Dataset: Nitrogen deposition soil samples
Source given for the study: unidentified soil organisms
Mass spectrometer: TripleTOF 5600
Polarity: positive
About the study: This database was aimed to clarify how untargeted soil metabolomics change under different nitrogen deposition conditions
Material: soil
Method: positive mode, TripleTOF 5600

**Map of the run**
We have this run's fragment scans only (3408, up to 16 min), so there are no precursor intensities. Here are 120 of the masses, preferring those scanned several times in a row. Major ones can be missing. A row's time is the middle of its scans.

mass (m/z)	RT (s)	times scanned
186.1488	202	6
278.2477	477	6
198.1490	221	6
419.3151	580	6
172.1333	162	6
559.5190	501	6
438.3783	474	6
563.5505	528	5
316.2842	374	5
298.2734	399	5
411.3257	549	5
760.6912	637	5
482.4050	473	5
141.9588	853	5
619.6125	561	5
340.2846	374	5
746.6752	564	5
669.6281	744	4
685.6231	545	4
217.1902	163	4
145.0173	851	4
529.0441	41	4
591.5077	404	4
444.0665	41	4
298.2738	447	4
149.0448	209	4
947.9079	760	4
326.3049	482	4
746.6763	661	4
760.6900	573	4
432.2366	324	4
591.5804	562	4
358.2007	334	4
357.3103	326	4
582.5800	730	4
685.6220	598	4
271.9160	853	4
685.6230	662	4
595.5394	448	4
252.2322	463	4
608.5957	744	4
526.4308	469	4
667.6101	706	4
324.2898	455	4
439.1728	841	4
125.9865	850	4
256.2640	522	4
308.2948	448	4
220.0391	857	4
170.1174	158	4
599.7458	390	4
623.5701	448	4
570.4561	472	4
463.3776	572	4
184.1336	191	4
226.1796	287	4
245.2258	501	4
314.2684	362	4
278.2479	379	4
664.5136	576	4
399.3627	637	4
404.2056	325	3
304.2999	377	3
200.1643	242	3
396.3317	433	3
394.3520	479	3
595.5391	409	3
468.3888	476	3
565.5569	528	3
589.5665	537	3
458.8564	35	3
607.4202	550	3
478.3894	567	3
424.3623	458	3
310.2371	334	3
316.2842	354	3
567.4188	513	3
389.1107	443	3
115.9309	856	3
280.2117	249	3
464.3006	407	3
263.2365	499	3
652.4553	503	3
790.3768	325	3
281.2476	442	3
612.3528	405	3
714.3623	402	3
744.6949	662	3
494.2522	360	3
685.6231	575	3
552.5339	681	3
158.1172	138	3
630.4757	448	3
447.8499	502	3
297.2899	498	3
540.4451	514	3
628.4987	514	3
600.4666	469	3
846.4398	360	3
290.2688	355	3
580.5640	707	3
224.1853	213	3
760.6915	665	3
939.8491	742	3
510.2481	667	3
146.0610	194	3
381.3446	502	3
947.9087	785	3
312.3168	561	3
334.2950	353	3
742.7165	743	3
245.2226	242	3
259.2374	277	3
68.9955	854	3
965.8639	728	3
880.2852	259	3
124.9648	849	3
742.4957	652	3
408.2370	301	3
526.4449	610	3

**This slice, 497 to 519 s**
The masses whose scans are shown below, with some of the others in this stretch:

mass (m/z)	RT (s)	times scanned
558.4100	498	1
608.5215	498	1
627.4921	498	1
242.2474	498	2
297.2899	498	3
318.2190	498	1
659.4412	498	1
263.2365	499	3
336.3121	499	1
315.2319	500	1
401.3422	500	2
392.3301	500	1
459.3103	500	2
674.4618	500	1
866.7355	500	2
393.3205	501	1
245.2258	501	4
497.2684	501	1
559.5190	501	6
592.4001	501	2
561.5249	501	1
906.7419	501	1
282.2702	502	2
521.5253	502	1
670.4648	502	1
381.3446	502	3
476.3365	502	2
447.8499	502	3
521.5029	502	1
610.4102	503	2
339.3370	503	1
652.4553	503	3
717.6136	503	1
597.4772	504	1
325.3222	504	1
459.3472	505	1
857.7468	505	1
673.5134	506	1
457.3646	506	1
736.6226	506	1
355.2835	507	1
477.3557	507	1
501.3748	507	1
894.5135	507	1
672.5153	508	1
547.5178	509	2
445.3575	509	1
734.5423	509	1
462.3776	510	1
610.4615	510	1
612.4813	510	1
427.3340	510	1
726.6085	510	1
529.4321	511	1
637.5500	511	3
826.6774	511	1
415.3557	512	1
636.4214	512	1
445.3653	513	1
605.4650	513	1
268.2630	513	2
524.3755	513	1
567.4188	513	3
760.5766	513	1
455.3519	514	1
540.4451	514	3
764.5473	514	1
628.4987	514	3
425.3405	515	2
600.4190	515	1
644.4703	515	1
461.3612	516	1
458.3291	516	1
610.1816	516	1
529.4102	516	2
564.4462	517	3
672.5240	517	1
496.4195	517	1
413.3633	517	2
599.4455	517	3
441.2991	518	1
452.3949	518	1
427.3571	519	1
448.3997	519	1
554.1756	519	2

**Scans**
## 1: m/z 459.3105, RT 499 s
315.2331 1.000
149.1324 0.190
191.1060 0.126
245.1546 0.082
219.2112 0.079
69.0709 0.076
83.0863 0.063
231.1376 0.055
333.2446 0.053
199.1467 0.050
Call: [M+H]+ of C28H42O5; a weak lead is Chaxine B, CC(C)C(C)C=CC(C)C1CCC2C(=CC(=O)OC3(C)CCC(O)CC3=O)C(=O)CCC21C or something close to it. Class: Prenol lipids.
Candidates for C28H42O5 [M+H]+, with the chance of each: 0.41 Chaxine B, CC(C)C(C)C=CC(C)C1CCC2C(=CC(=O)OC3(C)CCC(O)CC3=O)C(=O)CCC21C | 0.16 CC(C)C(C)C=CC(C)C1CCC2C(=CC(=O)OC3CCC(C)(O)C(=O)C3)C(=O)CCC21C | 0.43 none of these

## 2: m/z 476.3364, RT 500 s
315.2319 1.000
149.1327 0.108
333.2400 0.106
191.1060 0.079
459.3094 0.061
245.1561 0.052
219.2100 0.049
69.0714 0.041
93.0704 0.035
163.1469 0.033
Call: Comes out with scan 1, and together they fit one molecule, C28H42O5, as [M+H]+ there and [M+NH4]+ here. Peaks explained: 315.2319 C21H31O2+, 191.1060 C12H15O2+, 149.1327 C11H17+. [M+NH4]+ of C28H42O5; a weak lead is Chaxine B, CC(C)C(C)C=CC(C)C1CCC2C(=CC(=O)OC3(C)CCC(O)CC3=O)C(=O)CCC21C or something close to it. Class: Prenol lipids.
Candidates for C28H42O5 [M+NH4]+, with the chance of each: 0.41 Chaxine B, CC(C)C(C)C=CC(C)C1CCC2C(=CC(=O)OC3(C)CCC(O)CC3=O)C(=O)CCC21C | 0.06 CC(C)C(C)C=CC(C)C1CCC2C(=CC(=O)OC3CCC(C)(O)C(=O)C3)C(=O)CCC21C | 0.53 none of these

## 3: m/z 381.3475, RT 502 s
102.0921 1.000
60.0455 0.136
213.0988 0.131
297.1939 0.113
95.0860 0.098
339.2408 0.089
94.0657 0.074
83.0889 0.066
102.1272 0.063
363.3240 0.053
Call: Small ions: 102.1272 C6H16N+, 102.0921 C5H12NO+, 95.0860 C7H11+, 94.0657 C6H8N+, 60.0455 C2H6NO+. Formula candidates: C23H45N2O2+, score 0.45. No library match.

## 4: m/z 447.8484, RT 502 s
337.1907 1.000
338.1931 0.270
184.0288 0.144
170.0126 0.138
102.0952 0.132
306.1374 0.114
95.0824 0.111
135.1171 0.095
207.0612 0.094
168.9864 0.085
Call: Small ions: 135.1171 C10H15+. Formula: undetermined. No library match.

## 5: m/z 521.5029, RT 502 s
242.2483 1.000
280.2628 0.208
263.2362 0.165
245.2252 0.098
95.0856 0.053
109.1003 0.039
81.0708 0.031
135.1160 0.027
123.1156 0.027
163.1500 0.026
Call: Small ions: 95.0856 C7H11+. Formula candidates: C33H65N2O2+, score 0.64. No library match.

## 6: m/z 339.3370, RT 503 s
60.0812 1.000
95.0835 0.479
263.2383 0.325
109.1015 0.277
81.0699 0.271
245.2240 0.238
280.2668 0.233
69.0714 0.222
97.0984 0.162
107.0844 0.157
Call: Best ion formula, uncertain: C21H43N2O+.

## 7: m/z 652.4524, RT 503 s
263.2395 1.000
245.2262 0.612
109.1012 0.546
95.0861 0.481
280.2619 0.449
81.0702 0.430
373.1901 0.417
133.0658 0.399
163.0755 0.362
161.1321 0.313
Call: Small ions: 161.1321 C12H17+, 109.1012 C8H13+, 95.0861 C7H11+, 81.0702 C6H9+. Formula: undetermined. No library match.

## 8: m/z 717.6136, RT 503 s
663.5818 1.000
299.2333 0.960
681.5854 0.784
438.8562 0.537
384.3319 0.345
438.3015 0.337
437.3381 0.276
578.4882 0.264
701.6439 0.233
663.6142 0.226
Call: Losses from the precursor: 3 H2O to 663.5818. Best ion formula, uncertain: C44H81N2O5+. This scan alone may not settle the call.

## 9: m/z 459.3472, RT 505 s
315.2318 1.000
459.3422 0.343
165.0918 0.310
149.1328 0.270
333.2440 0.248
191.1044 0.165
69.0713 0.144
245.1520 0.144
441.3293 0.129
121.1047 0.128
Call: Best ion formula, uncertain: C29H47O4+. This ion alone may not settle the call.

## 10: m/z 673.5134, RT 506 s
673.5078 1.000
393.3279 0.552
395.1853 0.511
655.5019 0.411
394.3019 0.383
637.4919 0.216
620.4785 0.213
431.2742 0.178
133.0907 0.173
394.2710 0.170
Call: Losses from the precursor: H2O to 655.5019, 2 H2O to 637.4919. Formula: undetermined. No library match.

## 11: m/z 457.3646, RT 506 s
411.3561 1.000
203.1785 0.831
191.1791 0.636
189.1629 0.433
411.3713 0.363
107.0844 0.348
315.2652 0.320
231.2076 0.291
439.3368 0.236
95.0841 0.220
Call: Composition C30H49O3+; not identified further. This scan alone may not settle the call.

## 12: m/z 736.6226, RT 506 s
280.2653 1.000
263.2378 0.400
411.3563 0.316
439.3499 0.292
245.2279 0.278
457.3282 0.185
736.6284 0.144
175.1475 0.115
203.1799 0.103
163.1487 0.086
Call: Small ions: 163.1487 C12H19+. Formula: undetermined. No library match.

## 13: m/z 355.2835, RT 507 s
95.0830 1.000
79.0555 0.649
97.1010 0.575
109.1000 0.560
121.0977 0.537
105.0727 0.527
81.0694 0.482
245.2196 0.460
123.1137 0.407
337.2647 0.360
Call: Small ions: 97.1010 C7H13+, 81.0694 C6H9+. Formula: undetermined. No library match.

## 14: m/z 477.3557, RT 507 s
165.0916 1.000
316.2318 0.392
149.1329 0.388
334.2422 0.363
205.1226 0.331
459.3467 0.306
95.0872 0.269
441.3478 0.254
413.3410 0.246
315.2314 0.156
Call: Losses from the precursor: H2O to 459.3467, CH2O2 + H2O to 413.3410. Fragments: 459.3467 C29H47O4+, 413.3410 C28H45O2+, 315.2314 C21H31O2+, 205.1226 C13H17O2+, 165.0916 C10H13O2+, 149.1329 C11H17+. Best ion formula, uncertain: C29H49O5+. Class: Prenol lipids.

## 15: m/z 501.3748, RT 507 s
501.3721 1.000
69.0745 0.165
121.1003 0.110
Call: Best ion formula, uncertain: C26H54NaO7+. This ion alone may not settle the call.

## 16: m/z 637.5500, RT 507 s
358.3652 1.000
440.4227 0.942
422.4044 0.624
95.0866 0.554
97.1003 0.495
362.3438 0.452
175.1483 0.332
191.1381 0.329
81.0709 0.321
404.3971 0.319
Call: Best ion formula, uncertain: C38H73N2O5+.

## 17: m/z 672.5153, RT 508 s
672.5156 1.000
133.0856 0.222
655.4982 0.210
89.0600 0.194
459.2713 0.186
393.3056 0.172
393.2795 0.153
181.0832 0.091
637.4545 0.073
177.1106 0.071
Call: Small ions: 89.0600 C4H9O2+. Formula: undetermined. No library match.

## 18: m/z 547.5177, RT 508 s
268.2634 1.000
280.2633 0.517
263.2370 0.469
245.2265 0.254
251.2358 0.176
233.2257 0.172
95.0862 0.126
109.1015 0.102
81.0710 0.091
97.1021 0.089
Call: Small ions: 109.1015 C8H13+, 97.1021 C7H13+, 95.0862 C7H11+, 81.0710 C6H9+. Formula candidates: C35H67N2O2+, score 0.54. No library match.

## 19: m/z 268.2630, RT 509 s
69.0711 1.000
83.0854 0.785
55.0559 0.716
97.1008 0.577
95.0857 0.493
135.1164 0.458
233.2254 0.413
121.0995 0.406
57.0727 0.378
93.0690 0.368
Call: Losses from the precursor: H2O + NH3 to 233.2254. Composition C17H34NO+; not identified further.

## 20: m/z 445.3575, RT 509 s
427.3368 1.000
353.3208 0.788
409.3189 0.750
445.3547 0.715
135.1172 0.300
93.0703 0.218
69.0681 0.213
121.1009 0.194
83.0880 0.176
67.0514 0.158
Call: Small ions: 135.1172 C10H15+, 121.1009 C9H13+, 93.0703 C7H9+. Formula: undetermined. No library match.

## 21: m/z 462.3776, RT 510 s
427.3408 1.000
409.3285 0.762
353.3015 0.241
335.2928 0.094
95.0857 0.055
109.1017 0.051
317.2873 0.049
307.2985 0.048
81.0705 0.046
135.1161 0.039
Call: Losses from the precursor: H2O + NH3 to 427.3408. Fragments: 427.3408 C25H47O5+, 335.2928 C22H39O2+, 109.1017 C8H13+, 95.0857 C7H11+. Probably MG 22:1;O2, C25H48O6, as [M+NH4]+.

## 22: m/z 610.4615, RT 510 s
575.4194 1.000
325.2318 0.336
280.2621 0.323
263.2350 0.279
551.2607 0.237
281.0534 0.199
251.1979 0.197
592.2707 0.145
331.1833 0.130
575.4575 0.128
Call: Formula: undetermined. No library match.

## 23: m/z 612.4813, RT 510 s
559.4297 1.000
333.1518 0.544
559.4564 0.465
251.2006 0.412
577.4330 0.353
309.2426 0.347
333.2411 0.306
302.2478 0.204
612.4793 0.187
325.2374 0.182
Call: Best ion formula, uncertain: C35H66NO7+.

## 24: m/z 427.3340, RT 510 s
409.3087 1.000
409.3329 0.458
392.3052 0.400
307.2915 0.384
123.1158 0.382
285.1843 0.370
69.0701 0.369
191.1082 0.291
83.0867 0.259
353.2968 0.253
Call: Small ions: 83.0867 C6H11+, 69.0701 C5H9+. Formula: undetermined. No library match.

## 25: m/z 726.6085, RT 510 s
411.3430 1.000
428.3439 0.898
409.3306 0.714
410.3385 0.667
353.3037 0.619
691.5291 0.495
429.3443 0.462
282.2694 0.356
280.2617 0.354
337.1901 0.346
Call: Formula: undetermined. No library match.

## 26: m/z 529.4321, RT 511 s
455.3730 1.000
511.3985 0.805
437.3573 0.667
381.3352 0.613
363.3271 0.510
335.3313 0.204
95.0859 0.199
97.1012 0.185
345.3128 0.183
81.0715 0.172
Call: Small ions: 97.1012 C7H13+, 95.0859 C7H11+. Formula: undetermined. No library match.

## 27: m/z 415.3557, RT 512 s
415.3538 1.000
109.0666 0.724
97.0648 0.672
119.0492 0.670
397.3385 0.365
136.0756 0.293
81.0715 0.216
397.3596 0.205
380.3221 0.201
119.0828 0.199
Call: Formula: undetermined. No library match.

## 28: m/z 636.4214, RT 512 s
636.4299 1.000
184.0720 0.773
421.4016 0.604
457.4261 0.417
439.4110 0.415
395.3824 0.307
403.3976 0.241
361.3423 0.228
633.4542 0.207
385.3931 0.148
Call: Formula: undetermined. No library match.

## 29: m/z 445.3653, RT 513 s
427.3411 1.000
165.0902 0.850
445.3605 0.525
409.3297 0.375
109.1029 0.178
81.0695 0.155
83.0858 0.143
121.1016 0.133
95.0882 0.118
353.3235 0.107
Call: Small ions: 121.1016 C9H13+, 83.0858 C6H11+, 81.0695 C6H9+. Formula: undetermined. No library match.

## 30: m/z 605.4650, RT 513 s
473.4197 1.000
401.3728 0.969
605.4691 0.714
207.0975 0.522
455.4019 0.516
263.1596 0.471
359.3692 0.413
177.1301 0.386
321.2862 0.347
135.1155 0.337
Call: Formula: undetermined. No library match.

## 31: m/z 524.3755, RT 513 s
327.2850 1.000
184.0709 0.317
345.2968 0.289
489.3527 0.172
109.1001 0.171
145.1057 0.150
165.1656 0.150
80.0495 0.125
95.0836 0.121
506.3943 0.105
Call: Small ions: 80.0495 C5H6N+. Formula: undetermined. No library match.

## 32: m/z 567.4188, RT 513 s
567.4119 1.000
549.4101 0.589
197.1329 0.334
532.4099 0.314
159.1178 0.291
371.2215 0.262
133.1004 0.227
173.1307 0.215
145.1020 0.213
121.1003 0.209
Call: Losses from the precursor: H2O to 549.4101. Small ions: 159.1178 C12H15+, 145.1020 C11H13+. Formula candidates: C31H60NaO7+, score 0.36; C35H60NaO2S+, score 0.08. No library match.

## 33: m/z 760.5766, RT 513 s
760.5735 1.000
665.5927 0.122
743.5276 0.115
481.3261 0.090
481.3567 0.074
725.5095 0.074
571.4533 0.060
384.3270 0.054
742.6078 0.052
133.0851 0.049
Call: Best ion formula, uncertain: C38H82NO13+. This spectrum alone may not be enough to confirm it.

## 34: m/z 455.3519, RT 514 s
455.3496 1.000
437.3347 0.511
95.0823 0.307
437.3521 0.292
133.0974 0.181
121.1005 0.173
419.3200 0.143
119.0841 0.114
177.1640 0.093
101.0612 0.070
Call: Composition C30H47O3+; not identified further.

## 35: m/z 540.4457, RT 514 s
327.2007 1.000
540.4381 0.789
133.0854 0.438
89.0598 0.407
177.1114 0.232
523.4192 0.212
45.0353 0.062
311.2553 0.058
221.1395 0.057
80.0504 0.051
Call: Losses from the precursor: NH3 to 523.4192. Small ions: 89.0598 C4H9O2+, 80.0504 C5H6N+. Formula: undetermined. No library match.

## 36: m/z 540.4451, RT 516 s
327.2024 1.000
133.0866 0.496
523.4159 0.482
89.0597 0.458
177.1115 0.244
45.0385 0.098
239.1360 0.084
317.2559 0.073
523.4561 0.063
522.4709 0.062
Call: Ion C28H62NO8+, likely [M+NH4]+ of C28H58O8; structure open.
Candidates for C28H58O8 [M+NH4]+, with the chance of each: 0.26 CCCCCCCCCCCCCCOCCOCCOCCOCCOCCOCCOCCO | 0.06 CCCCCCCCCCCCC(C)OCCOCCOCCOCCOCCOCCOCCO (in silico) | 0.68 none of these

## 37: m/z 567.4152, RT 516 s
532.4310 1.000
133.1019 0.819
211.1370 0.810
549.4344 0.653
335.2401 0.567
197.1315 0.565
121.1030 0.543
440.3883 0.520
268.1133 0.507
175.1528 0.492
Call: Composition C40H55O2+; not identified further. This scan alone may not settle the call.

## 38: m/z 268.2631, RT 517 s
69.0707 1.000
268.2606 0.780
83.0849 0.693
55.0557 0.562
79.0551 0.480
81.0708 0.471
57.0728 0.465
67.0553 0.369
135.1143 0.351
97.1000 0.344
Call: Small ions: 83.0849 C6H11+, 81.0708 C6H9+, 69.0707 C5H9+, 67.0553 C5H7+. Formula: undetermined. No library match.

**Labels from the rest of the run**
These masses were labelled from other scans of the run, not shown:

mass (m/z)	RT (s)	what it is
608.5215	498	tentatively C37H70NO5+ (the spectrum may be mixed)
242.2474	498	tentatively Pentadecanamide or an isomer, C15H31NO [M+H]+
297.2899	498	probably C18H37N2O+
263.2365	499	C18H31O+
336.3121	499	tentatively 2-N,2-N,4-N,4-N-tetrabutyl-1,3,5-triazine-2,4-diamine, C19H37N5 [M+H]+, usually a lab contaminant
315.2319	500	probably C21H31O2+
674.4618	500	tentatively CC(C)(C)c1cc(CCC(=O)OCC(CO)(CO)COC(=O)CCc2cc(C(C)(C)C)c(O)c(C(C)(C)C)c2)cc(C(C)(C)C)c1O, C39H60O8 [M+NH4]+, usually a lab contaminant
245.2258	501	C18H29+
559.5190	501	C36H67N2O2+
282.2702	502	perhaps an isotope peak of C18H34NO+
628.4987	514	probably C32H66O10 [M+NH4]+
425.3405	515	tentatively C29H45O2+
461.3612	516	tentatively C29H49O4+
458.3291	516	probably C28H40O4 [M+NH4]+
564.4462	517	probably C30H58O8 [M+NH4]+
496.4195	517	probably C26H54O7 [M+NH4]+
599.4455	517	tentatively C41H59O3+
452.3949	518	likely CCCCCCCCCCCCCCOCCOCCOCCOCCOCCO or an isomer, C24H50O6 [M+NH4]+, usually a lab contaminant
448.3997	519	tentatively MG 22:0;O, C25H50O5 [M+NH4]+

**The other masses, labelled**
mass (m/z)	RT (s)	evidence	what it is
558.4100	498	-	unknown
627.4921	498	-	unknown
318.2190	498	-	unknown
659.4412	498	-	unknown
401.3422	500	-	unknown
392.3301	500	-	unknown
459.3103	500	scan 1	tentatively Chaxine B or an isomer, C28H42O5 [M+H]+
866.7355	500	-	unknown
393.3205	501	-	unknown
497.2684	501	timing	probably [M+K]+ of the molecule that gives 459.3103 (tentatively Chaxine B or an isomer)
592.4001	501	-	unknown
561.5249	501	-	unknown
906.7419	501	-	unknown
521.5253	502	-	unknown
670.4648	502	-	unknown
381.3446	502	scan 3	unknown
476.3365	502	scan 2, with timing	probably [M+NH4]+ of the molecule that gives 459.3103 (tentatively Chaxine B or an isomer)
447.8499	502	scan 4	unknown
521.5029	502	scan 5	unknown
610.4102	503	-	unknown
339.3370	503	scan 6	tentatively C21H43N2O+
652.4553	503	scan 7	unknown
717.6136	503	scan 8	tentatively C44H81N2O5+
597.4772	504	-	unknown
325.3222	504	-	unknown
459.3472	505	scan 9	tentatively C29H47O4+
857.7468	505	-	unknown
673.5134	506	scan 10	unknown
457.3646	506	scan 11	probably C30H49O3+
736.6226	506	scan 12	unknown
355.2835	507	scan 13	unknown
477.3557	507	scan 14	tentatively C29H49O5+
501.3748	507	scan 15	tentatively C26H54NaO7+
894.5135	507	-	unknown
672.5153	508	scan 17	unknown
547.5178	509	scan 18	unknown
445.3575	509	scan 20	unknown
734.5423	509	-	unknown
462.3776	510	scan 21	likely MG 22:1;O2, C25H48O6 [M+NH4]+
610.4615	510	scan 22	unknown
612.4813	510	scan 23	tentatively C35H66NO7+
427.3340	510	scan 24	unknown
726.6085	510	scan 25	unknown
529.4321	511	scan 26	unknown
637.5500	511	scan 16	tentatively C38H73N2O5+
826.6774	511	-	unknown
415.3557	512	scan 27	unknown
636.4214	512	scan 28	unknown
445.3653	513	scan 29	unknown
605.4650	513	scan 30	unknown
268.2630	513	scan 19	probably C17H34NO+
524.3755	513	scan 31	unknown
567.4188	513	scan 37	probably C40H55O2+
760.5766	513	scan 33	tentatively C38H82NO13+
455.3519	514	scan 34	probably C30H47O3+
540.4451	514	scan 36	probably C28H58O8 [M+NH4]+
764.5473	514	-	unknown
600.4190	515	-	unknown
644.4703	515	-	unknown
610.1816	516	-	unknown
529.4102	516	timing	probably [M+H-H2O]+ of the molecule that gives 564.4462 (C30H58O8)
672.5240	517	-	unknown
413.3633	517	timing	probably [M+H-H2O]+ of the molecule that gives 448.3997 (tentatively MG 22:0;O)
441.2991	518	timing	probably [M+H]+ of the molecule that gives 458.3291 (C28H40O4)
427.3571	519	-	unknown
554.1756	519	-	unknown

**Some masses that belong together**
- At 500 s, 3 masses probably come from one molecule, tentatively Chaxine B or an isomer (C28H42O5): 459.3103 [M+H]+, 476.3365 [M+NH4]+ and 497.2684 [M+K]+.
- At 516 s, 2 masses probably come from one molecule, C28H40O4: 458.3291 [M+NH4]+ and 441.2991 [M+H]+.
- At 517 s, 2 masses probably come from one molecule, C30H58O8: 564.4462 [M+NH4]+ and 529.4102 [M+H-H2O]+.
- At 519 s, 2 masses probably come from one molecule, tentatively MG 22:0;O (C25H50O5): 448.3997 [M+NH4]+ and 413.3633 [M+H-H2O]+.